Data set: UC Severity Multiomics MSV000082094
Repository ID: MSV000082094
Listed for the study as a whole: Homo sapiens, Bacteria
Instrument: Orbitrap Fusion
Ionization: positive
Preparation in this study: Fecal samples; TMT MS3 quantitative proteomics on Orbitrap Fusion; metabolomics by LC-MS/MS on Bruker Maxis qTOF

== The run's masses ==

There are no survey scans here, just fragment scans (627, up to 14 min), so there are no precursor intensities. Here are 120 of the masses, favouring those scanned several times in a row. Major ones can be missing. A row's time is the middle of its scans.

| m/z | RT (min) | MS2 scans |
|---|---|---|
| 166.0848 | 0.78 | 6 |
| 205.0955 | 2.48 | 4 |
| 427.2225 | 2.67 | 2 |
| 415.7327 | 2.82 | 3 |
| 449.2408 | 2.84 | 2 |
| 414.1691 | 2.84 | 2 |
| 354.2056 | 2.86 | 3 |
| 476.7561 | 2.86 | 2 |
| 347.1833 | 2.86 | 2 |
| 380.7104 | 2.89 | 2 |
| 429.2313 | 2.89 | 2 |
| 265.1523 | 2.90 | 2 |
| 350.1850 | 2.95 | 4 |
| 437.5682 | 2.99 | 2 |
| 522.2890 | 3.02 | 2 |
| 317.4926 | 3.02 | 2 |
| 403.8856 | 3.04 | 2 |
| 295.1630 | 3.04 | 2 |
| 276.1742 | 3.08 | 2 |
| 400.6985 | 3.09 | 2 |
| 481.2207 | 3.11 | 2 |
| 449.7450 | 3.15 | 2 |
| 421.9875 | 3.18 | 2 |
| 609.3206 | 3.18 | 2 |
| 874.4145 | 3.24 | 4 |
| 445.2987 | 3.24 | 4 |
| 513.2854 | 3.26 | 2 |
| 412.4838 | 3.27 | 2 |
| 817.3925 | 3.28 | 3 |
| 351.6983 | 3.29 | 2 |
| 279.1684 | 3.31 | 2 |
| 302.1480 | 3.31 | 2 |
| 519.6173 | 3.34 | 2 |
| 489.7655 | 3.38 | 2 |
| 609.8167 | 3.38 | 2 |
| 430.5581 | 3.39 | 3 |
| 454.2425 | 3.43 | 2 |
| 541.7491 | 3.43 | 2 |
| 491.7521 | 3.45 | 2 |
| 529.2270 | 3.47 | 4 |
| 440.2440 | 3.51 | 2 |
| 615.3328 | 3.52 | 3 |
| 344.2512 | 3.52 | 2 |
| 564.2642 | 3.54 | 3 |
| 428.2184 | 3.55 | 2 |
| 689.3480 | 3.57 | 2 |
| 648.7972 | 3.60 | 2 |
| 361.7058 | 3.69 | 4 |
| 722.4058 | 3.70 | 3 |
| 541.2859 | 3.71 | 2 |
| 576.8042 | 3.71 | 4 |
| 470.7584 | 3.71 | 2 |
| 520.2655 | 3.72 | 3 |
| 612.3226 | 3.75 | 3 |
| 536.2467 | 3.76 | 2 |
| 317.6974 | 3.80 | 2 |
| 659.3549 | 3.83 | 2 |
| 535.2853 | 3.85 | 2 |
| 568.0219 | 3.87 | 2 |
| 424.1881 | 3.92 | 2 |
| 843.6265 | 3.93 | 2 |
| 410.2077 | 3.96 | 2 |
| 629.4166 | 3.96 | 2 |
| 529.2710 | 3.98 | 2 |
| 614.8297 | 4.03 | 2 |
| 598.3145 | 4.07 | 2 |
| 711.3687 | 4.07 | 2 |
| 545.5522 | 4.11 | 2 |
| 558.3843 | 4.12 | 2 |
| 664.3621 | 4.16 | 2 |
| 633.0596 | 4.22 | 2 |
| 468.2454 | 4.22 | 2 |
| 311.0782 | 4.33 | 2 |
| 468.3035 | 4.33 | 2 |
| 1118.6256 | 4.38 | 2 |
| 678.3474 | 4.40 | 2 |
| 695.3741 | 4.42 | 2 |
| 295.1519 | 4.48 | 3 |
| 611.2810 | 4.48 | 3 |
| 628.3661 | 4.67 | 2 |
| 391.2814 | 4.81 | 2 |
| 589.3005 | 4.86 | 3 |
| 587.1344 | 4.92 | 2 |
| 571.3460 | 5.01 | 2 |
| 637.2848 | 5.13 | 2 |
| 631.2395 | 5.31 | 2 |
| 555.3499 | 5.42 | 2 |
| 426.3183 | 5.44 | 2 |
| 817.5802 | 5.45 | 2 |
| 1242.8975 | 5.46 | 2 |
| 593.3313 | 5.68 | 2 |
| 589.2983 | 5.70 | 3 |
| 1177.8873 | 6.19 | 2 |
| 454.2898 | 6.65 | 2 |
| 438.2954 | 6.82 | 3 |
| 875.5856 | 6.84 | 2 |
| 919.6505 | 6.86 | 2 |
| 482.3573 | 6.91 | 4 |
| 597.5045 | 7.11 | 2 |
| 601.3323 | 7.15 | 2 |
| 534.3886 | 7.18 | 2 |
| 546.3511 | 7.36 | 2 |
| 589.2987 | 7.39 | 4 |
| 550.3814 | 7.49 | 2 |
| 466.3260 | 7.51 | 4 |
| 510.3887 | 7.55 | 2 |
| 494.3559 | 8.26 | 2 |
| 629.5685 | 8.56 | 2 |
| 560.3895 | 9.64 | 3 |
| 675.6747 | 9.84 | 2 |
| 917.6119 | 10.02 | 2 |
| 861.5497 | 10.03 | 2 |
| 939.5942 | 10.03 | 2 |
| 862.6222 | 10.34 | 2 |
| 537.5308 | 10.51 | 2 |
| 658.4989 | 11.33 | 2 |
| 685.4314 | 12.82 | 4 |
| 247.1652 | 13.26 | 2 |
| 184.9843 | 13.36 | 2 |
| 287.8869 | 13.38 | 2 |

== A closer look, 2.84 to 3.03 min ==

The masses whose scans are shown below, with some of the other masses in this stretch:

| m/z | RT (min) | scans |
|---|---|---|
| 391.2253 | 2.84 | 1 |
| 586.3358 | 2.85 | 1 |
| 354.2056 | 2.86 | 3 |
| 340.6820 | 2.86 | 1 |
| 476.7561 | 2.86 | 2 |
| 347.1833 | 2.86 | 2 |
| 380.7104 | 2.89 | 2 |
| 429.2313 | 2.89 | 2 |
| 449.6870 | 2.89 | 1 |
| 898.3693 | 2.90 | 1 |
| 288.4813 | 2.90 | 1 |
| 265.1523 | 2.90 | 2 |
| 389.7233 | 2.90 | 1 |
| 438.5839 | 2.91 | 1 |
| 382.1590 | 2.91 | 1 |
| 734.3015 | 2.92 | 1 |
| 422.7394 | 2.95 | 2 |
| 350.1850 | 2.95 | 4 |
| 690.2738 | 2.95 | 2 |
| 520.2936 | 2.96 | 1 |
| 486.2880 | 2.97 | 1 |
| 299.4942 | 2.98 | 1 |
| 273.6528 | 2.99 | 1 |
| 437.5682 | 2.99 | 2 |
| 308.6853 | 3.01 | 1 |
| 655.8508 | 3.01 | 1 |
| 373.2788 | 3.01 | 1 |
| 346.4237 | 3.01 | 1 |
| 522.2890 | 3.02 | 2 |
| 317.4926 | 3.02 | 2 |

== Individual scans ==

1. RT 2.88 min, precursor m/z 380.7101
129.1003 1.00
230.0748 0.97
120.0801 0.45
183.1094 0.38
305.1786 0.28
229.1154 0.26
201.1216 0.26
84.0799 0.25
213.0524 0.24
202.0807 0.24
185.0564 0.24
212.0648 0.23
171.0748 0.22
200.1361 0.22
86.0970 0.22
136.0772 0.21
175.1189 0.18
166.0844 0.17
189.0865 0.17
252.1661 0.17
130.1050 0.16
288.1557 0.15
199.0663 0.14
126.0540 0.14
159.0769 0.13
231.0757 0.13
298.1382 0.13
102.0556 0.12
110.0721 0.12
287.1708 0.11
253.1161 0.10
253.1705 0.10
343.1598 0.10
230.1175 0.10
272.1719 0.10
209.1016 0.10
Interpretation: Low-mass fragments fit 102.0556 C4H8NO2+, 86.0970 C5H12N+, 84.0799 C5H10N+. Possible markers: 84.0799 (lysine or pipecolate immonium). No confident formula. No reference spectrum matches.

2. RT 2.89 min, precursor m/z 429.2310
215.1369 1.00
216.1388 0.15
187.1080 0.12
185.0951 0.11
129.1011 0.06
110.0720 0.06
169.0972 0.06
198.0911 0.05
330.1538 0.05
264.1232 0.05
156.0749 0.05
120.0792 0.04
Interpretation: C19H33N4O7+; most likely C19H32N4O7 as [M+H]+. No structure assigned. Estimated probability 0.92. Likely class: Polypeptides.
Peak formulas, by exact mass:
- 129.1011 C6H13N2O+
- 156.0749 C6H10N3O2+
- 169.0972 C8H13N2O2+
- 185.0951 C13H13O+
- 187.1080 C8H15N2O3+
- 198.0911 C13H12NO+
- 215.1369 C10H19N2O3+
- 264.1232 C14H18NO4+
- 330.1538 C15H24NO7+
Candidates for C19H32N4O7 [M+H]+, with the chance of each:
- CC(C)C(N)C(=O)NC(CC(=O)O)C(=O)N1CCCC1C(=O)NC(C(=O)O)C(C)C (in silico) (14%)
- CC(C)C(NC(=O)C1CCCN1C(=O)C(NC(=O)C(N)CC(=O)O)C(C)C)C(=O)O (in silico) (3%)
- not listed (83%)

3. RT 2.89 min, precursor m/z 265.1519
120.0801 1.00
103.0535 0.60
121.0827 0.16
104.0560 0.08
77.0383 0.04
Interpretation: [M+H]+ of C14H20N2O3; a weak lead is Phenylalanylvaline, CC(C)C(NC(=O)C(N)Cc1ccccc1)C(=O)O or something close to it. Estimated probability 0.64.
Peak formulas, by exact mass:
- 77.0383 C6H5+
- 103.0535 C8H7+

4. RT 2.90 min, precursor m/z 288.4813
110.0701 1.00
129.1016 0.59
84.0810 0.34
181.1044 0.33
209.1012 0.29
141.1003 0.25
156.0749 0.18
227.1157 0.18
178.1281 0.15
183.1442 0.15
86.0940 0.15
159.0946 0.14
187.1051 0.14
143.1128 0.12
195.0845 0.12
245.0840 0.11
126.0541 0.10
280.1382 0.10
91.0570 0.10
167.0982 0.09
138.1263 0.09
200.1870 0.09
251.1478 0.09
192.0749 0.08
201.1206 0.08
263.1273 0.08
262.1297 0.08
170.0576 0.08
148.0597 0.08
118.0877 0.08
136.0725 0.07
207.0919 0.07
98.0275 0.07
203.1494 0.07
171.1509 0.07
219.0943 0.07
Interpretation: Low-mass fragments fit 84.0810 C5H10N+. Possible markers: 84.0810 (lysine or pipecolate immonium). No confident formula. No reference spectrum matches.

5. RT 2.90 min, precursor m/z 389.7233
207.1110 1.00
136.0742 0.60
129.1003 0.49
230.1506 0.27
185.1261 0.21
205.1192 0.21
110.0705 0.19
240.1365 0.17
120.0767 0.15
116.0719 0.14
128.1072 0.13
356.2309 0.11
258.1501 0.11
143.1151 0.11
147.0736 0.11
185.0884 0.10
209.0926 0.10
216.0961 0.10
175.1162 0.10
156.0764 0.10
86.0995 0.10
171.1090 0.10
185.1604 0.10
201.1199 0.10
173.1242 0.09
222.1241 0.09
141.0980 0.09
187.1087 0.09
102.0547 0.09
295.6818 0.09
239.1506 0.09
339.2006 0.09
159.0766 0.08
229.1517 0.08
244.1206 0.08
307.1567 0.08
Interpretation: Low-mass fragments fit 128.1072 C7H14NO+, 102.0547 C4H8NO2+. No confident formula. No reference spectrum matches.

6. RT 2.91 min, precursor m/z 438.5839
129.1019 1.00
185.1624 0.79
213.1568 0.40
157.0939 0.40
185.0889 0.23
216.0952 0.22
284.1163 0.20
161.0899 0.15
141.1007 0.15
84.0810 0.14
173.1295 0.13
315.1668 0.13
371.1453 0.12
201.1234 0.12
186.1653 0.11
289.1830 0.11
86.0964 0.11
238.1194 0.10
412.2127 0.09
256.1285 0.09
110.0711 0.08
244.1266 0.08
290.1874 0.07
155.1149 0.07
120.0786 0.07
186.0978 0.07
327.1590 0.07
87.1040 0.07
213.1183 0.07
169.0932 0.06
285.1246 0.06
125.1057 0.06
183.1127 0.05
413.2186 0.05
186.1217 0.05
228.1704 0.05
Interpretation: Low-mass fragments fit 161.0899 C6H13N2O3+, 86.0964 C5H12N+, 84.0810 C5H10N+. No confident formula. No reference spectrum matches.

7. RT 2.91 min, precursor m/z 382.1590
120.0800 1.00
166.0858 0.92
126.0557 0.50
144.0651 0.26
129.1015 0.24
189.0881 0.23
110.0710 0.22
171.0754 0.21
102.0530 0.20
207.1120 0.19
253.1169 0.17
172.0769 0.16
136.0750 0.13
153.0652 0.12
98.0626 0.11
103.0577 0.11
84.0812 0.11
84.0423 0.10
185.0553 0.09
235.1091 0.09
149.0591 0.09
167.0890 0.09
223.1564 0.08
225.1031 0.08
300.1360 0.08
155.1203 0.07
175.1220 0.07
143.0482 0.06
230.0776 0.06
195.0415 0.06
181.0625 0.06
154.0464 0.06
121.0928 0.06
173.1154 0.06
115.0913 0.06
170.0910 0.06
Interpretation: Best ion formula, uncertain: C17H24N3O7+. Estimated probability 0.66.
Peak formulas, by exact mass:
- 84.0812 C5H10N+
- 110.0710 C5H8N3+
- 126.0557 C6H8NO2+
- 129.1015 C6H13N2O+
- 136.0750 C8H10NO+
- 143.0482 C10H7O+
- 144.0651 C6H10NO3+
- 149.0591 C9H9O2+
- 153.0652 C7H9N2O2+
- 166.0858 C9H12NO2+
- 170.0910 C7H12N3O2+
- 171.0754 C7H11N2O3+
- 173.1154 C9H17O3+
- 175.1220 C11H15N2+
- 185.0553 C7H9N2O4+
- 207.1120 C11H15N2O2+
- 253.1169 C12H17N2O4+
Candidates for C17H23N3O7 [M+H]+, with the chance of each:
- Glu-Ser-Phe, NC(CCC(=O)O)C(=O)NC(CO)C(=O)NC(Cc1ccccc1)C(=O)O (16%)
- Ser-Glu-Phe, NC(CO)C(=O)NC(CCC(=O)O)C(=O)NC(Cc1ccccc1)C(=O)O (13%)
- Phe-Glu-Ser, NC(Cc1ccccc1)C(=O)NC(CCC(=O)O)C(=O)NC(CO)C(=O)O (4%)
- Asp-Thr-Phe, CC(O)C(NC(=O)C(N)CC(=O)O)C(=O)NC(Cc1ccccc1)C(=O)O (4%)
- not listed (63%)

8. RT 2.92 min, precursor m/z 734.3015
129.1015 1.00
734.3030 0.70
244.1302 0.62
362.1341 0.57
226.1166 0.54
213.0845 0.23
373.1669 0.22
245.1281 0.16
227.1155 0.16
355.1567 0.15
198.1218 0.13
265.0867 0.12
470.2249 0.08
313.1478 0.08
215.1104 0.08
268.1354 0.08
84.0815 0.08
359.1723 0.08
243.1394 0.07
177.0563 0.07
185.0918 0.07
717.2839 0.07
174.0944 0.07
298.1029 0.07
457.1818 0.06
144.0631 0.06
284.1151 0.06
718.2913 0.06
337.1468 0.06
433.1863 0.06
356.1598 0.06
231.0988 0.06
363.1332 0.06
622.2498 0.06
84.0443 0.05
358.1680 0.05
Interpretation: C29H48N7O13S+; most likely C29H47N7O13S as [M+H]+. No structure assigned. Estimated probability 0.90.
Peak formulas, by exact mass:
- 84.0443 C4H6NO+
- 84.0815 C5H10N+
- 129.1015 C6H13N2O+
- 174.0944 C8H16NOS+
- 177.0563 C7H13O3S+
- 185.0918 C8H13N2O3+
- 198.1218 C9H16N3O2+
- 226.1166 C10H16N3O3+
- 245.1281 C14H17N2O2+
- 734.3030 precursor

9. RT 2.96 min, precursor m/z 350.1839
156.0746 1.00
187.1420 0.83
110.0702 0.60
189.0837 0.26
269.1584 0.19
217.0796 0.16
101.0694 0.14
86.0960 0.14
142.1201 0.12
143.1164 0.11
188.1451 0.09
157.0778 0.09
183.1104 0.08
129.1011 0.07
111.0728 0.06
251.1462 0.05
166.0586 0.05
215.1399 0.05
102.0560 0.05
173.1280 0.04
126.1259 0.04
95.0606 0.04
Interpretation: Low-mass fragments fit 101.0694 C4H9N2O+, 86.0960 C5H12N+. No confident formula. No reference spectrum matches.

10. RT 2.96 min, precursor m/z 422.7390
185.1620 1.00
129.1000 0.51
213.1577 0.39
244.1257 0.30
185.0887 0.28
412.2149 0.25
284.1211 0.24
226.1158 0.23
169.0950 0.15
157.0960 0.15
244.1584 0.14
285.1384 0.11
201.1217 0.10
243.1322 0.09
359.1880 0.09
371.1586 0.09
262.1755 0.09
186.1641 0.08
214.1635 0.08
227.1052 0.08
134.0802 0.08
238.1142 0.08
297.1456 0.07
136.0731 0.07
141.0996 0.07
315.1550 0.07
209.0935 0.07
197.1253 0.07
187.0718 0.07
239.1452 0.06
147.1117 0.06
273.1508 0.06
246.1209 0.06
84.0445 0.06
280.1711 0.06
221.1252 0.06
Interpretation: Low-mass fragments fit 134.0802 C5H12NO3+, 84.0445 C4H6NO+. No confident formula. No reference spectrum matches.

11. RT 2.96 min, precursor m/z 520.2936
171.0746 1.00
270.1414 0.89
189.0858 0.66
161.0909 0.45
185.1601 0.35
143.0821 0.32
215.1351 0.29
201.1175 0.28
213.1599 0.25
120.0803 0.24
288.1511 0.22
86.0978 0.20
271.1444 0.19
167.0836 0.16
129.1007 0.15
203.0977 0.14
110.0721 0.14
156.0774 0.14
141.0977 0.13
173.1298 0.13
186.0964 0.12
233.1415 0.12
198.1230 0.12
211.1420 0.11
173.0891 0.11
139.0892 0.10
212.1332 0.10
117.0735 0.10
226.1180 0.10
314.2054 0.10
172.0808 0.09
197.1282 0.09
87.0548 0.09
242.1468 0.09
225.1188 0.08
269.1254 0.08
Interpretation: Best ion formula, uncertain: C22H42N5O9+. Estimated probability 0.52.
Peak formulas, by exact mass:
- 87.0548 C3H7N2O+
- 129.1007 C6H13N2O+
- 143.0821 C6H11N2O2+
- 161.0909 C6H13N2O3+
- 167.0836 C13H11+
- 171.0746 C7H11N2O3+
- 186.0964 C6H12N5O2+
- 189.0858 C7H13N2O4+
- 197.1282 C10H17N2O2+
- 198.1230 C9H16N3O2+
- 211.1420 C11H19N2O2+
- 212.1332 C5H18N5O4+
- 213.1599 C11H21N2O2+
- 225.1188 C6H17N4O5+
- 226.1180 C10H16N3O3+
- 242.1468 C11H20N3O3+
- 288.1511 C7H22N5O7+
- 314.2054 C15H28N3O4+
Candidates for C22H41N5O9 [M+H]+, with the chance of each:
- Seryl-Threonyl-Valyl-Leucyl-Threonine, CC(C)CC(NC(=O)C(NC(=O)C(NC(=O)C(N)CO)C(C)O)C(C)C)C(=O)NC(C(=O)O)C(C)O (10%)
- CCC(C)C(NC(=O)C(NC(=O)C(N)C(C)O)C(C)C)C(=O)NC(CO)C(=O)NC(C(=O)O)C(C)O (5%)
- CCC(C)C(NC(=O)C(NC(=O)C(NC(=O)C(NC(=O)C(N)CO)C(C)O)C(C)C)C(C)O)C(=O)O (in silico) (4%)
- not listed (81%)

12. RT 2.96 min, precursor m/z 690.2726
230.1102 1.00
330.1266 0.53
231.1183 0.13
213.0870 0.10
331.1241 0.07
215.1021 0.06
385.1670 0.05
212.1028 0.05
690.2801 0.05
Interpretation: C27H44N7O12S+; most likely C27H43N7O12S as [M+H]+. No structure assigned. Estimated probability 0.76. Likely class: Carboxylic acids and derivatives.
Peak formulas, by exact mass:
- 212.1028 C9H14N3O3+
- 690.2801 precursor
Candidates for C27H43N7O12S [M+H]+, with the chance of each:
- CSCCC(NC(=O)C(CC(=O)O)NC(=O)C(NC(=O)C(N)CC(=O)O)C(C)C)C(=O)N1CCCC1C(=O)NC(CC(N)=O)C(=O)O (in silico) (11%)
- not listed (89%)

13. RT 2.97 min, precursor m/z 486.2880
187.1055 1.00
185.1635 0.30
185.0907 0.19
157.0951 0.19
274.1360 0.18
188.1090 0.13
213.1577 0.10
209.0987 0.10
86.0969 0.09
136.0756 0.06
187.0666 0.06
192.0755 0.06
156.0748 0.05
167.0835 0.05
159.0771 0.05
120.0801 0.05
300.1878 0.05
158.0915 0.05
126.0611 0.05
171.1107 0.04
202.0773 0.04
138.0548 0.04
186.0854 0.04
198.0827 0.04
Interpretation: C22H40N5O7+; most likely C22H39N5O7 as [M+H]+. No structure assigned. Estimated probability 0.94.
Peak formulas, by exact mass:
- 86.0969 C5H12N+
- 136.0756 C8H10NO+
- 138.0548 C7H8NO2+
- 156.0748 C6H10N3O2+
- 158.0915 C6H12N3O2+
- 167.0835 C13H11+
- 185.0907 C8H13N2O3+
- 185.1635 C10H21N2O+
- 186.0854 C7H12N3O3+
- 192.0755 C9H10N3O2+
- 213.1577 C11H21N2O2+

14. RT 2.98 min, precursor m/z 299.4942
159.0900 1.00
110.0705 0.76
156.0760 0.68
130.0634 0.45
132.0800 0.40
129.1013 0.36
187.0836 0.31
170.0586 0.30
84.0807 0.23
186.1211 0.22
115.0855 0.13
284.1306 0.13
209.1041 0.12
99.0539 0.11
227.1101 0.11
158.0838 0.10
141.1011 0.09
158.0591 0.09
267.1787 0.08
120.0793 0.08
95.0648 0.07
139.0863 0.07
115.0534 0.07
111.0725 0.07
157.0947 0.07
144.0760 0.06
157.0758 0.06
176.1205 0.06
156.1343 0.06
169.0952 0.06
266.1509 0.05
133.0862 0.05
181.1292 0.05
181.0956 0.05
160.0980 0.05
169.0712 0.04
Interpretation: Low-mass fragments fit 84.0807 C5H10N+. Possible markers: 84.0807 (lysine or pipecolate immonium). No confident formula. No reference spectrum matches.

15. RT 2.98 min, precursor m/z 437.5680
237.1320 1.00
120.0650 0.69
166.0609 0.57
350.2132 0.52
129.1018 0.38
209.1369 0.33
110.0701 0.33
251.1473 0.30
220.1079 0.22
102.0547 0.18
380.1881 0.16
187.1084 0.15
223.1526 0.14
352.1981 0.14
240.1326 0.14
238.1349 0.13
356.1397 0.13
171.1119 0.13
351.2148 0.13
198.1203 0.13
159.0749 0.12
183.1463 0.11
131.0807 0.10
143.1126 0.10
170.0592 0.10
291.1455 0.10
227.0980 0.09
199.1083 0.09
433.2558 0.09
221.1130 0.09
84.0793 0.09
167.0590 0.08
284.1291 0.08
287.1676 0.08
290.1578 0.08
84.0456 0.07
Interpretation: Low-mass fragments fit 102.0547 C4H8NO2+, 84.0793 C5H10N+. No confident formula. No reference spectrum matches.

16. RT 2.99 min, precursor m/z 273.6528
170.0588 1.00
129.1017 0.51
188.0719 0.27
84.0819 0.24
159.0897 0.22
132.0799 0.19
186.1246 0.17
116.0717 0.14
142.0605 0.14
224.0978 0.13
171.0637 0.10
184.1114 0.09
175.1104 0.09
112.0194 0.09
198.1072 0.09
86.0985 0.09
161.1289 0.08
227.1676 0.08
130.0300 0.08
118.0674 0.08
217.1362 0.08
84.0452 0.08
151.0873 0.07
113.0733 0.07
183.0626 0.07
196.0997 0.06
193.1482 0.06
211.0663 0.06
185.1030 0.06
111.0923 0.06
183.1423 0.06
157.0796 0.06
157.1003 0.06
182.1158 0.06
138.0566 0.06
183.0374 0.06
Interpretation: No confident formula. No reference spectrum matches.

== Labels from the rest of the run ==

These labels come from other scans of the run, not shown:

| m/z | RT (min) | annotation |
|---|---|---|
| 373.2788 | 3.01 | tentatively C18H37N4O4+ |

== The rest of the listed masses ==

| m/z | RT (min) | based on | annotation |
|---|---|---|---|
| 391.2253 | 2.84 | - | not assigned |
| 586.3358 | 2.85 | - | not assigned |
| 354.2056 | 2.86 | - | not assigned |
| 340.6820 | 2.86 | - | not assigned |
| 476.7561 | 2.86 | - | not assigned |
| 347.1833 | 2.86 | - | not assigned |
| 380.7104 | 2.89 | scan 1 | not assigned |
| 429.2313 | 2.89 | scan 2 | probably C19H32N4O7 [M+H]+ |
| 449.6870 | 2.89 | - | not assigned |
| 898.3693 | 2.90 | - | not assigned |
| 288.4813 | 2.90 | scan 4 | not assigned |
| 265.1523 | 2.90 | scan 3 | tentatively Phenylalanylvaline or an isomer, C14H20N2O3 [M+H]+ |
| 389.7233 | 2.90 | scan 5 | not assigned |
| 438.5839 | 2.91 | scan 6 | not assigned |
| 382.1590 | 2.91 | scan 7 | tentatively C17H24N3O7+ |
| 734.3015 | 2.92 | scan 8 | probably C29H47N7O13S [M+H]+ |
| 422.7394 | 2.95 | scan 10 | not assigned |
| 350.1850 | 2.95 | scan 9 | not assigned |
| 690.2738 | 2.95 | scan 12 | probably C27H43N7O12S [M+H]+ |
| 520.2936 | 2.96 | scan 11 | tentatively C22H42N5O9+ |
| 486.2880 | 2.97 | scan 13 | probably C22H39N5O7 [M+H]+ |
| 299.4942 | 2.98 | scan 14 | not assigned |
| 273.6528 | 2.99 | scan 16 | not assigned |
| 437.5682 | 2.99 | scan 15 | not assigned |
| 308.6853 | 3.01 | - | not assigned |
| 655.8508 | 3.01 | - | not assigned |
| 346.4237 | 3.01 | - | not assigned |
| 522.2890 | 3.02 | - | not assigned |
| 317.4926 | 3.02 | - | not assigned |